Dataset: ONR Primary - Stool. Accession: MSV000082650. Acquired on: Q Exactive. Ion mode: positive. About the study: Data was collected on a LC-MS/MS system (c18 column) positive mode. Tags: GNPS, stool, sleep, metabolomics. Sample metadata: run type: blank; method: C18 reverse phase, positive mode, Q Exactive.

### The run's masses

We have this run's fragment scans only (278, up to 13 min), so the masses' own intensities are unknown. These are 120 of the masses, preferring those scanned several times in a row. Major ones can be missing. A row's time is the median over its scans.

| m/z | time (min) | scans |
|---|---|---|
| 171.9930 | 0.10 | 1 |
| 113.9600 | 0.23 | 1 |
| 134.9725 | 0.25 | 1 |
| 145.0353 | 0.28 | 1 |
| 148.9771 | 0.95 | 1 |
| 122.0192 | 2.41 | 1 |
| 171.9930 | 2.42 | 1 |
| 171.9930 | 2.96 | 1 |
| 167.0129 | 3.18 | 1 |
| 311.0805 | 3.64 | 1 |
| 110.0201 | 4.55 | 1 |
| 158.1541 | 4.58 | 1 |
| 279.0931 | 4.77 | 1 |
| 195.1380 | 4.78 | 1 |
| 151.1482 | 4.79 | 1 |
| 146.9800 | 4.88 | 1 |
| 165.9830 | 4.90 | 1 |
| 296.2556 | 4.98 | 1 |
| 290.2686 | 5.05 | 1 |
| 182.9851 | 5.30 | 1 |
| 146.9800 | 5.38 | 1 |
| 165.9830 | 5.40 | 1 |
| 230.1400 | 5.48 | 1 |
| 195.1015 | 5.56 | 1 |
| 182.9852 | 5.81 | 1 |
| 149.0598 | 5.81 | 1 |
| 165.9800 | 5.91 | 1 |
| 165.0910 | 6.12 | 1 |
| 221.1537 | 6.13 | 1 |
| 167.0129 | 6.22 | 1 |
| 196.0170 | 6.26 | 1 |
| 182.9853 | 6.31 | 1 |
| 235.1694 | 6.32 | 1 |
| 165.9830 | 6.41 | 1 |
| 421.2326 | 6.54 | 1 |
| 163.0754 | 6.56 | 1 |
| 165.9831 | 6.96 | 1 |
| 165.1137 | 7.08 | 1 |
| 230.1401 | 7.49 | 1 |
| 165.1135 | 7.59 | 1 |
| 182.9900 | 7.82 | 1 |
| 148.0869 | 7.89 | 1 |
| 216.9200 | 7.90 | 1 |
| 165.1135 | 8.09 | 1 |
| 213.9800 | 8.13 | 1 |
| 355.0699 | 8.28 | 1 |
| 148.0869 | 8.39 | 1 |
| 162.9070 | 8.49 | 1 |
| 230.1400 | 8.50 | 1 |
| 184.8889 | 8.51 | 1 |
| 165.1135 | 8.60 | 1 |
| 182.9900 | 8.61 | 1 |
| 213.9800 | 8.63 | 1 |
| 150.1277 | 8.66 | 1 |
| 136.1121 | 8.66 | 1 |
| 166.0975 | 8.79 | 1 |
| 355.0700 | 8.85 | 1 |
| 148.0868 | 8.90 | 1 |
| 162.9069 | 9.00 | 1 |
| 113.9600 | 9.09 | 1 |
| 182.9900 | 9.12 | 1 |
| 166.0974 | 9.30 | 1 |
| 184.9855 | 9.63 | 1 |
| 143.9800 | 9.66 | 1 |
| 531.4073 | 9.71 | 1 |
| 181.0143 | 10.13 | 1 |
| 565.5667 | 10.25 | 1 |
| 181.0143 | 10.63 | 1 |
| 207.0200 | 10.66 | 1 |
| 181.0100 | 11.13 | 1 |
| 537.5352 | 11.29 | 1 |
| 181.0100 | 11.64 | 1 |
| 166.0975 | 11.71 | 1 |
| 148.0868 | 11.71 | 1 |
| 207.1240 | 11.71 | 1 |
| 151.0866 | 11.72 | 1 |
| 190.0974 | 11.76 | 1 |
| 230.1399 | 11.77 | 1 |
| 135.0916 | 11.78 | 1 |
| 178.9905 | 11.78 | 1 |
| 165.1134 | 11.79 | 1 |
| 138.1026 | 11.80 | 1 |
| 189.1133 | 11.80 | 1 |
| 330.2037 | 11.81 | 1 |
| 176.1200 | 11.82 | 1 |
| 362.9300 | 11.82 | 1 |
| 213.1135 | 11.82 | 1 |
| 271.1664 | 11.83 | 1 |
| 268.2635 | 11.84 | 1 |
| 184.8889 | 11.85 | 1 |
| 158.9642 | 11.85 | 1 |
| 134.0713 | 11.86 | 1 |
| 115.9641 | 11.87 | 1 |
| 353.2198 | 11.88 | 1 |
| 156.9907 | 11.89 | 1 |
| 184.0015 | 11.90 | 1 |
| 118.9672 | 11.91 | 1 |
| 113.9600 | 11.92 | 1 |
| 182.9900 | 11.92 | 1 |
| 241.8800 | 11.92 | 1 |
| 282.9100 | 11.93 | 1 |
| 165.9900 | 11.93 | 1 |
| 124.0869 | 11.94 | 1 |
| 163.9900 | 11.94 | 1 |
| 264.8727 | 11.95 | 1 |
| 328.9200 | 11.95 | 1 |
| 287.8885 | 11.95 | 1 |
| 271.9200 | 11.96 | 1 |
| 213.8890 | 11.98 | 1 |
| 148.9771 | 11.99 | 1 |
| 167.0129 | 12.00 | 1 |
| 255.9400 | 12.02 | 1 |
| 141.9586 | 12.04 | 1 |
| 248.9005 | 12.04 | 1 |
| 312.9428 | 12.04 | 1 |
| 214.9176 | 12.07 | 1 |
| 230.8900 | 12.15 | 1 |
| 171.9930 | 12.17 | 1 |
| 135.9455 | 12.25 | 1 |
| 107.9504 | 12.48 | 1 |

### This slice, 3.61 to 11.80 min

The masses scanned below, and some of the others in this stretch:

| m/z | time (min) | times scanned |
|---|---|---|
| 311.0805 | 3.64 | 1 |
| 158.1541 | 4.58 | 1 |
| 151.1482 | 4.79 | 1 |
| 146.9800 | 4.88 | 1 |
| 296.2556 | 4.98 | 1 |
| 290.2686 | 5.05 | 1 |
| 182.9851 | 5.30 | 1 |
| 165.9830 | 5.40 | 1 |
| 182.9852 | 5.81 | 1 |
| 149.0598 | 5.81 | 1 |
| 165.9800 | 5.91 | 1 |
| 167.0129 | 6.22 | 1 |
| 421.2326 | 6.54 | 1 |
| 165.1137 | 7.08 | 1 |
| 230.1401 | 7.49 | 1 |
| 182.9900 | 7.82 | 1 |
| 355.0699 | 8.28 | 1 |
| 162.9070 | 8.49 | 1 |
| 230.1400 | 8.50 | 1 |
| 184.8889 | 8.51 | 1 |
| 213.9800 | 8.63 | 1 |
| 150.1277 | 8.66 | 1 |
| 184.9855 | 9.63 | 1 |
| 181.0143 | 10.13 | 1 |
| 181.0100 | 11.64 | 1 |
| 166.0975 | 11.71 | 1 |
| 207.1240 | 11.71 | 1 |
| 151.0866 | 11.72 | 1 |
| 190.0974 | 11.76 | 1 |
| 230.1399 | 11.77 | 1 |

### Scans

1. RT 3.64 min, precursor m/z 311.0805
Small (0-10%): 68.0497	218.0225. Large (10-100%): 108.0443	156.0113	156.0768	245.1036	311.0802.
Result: Neutral formula C12H14N4O4S ([M+H]+); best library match Sulfadimethoxine, SMILES COc1cc(NS(=O)(=O)c2ccc(N)cc2)nc(OC)n1.

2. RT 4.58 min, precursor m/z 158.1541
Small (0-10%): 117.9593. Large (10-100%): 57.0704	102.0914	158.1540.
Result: C9H20NO+; most likely C9H19NO as [M+H]+. No structure assigned. Estimated probability 0.98.

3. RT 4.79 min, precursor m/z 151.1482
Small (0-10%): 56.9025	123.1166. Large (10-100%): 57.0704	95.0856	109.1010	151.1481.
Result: Ion formula C11H19+; adduct and structure open. Estimated probability 1.00.

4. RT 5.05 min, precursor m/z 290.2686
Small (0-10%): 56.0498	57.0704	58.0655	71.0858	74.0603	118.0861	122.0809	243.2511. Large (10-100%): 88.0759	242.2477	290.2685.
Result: C16H36NO3+; most likely C16H35NO3 as [M+H]+. No structure assigned. Estimated probability 0.90.
Possible structures for C16H35NO3 [M+H]+ (probability): N,N-bis(2-hydroxyethyl)dodecan-1-amine oxide, CCCCCCCCCCCC[N+]([O-])(CCO)CCO, p=0.49; something else, p=0.51

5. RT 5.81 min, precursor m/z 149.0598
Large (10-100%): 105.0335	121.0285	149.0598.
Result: C9H9O2+; most likely C9H8O2 as [M+H]+. No structure assigned. Estimated probability 0.92.
Possible structures for C9H8O2 [M+H]+ (probability): Vinyl benzoate, C=COC(=O)c1ccccc1, p=0.37; 2,4-benzodioxepine, C1=c2ccccc2=COCO1, p=0.04; something else, p=0.59

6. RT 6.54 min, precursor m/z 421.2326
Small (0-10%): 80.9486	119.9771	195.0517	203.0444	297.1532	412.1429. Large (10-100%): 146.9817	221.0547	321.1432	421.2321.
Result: C18H39NaO7P+; most likely C18H39O7P as [M+Na]+. No structure assigned. Estimated probability 0.99.
Possible structures for C18H39O7P [M+Na]+ (probability): Tri(butoxyethyl)phosphate, CCCCOCCOP(=O)(OCCOCCCC)OCCOCCCC, p=0.17; something else, p=0.83

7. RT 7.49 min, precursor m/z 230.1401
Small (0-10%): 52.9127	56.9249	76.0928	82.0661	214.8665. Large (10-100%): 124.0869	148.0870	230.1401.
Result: Ion formula C12H16N5+; adduct and structure open. Estimated probability 0.91.

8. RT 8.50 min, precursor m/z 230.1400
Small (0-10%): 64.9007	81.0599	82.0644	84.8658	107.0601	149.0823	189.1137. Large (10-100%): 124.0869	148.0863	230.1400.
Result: Ion formula C12H16N5+; adduct and structure open. Estimated probability 1.00.

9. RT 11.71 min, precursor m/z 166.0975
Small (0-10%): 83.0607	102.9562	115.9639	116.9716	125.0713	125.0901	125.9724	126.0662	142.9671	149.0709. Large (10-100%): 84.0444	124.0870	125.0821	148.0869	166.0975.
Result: Ion formula C8H12N3O+; adduct and structure open. Estimated probability 1.00.

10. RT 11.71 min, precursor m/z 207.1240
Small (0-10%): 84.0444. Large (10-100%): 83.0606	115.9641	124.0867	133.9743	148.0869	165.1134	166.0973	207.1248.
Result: Ion formula C10H15N4O+; adduct and structure open. Estimated probability 0.95.

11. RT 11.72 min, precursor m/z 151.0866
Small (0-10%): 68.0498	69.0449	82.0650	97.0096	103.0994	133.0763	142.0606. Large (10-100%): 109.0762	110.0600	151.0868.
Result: Ion formula C8H11N2O+; adduct and structure open. Estimated probability 1.00.

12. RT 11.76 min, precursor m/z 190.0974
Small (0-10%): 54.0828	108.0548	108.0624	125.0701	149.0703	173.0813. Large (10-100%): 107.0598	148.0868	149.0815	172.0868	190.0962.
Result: Ion formula C10H12N3O+; adduct and structure open. Estimated probability 1.00.

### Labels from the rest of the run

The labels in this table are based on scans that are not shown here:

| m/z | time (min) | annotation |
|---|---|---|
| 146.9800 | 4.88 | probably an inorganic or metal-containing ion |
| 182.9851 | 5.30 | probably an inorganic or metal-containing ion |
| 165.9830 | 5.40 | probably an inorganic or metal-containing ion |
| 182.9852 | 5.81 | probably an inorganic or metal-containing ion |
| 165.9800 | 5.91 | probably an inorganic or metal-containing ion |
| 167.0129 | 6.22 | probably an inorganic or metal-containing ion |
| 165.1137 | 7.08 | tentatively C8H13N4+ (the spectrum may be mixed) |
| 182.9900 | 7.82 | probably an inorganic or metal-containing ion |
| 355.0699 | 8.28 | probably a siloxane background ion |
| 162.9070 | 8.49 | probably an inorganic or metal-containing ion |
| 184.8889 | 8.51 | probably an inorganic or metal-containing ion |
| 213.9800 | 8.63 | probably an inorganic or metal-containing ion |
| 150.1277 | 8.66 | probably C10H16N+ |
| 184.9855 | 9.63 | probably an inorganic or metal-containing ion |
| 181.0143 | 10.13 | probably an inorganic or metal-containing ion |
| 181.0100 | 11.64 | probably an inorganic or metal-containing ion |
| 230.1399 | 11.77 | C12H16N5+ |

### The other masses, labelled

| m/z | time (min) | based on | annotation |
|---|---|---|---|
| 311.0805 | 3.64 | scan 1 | putatively Sulfadimethoxine, C12H14N4O4S [M+H]+, often an added standard |
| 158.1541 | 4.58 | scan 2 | probably C9H19NO [M+H]+ |
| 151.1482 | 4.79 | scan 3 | C11H19+ |
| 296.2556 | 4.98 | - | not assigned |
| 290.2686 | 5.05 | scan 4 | probably C16H35NO3 [M+H]+ |
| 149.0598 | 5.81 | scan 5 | probably C9H8O2 [M+H]+ |
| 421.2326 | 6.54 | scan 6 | probably C18H39O7P [M+Na]+ |
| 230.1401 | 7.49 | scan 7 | C12H16N5+ |
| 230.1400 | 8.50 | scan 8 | C12H16N5+ |
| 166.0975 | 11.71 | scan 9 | C8H12N3O+ |
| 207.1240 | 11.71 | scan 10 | C10H15N4O+ |
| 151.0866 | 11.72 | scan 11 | C8H11N2O+ |
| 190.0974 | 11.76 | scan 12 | C10H12N3O+ |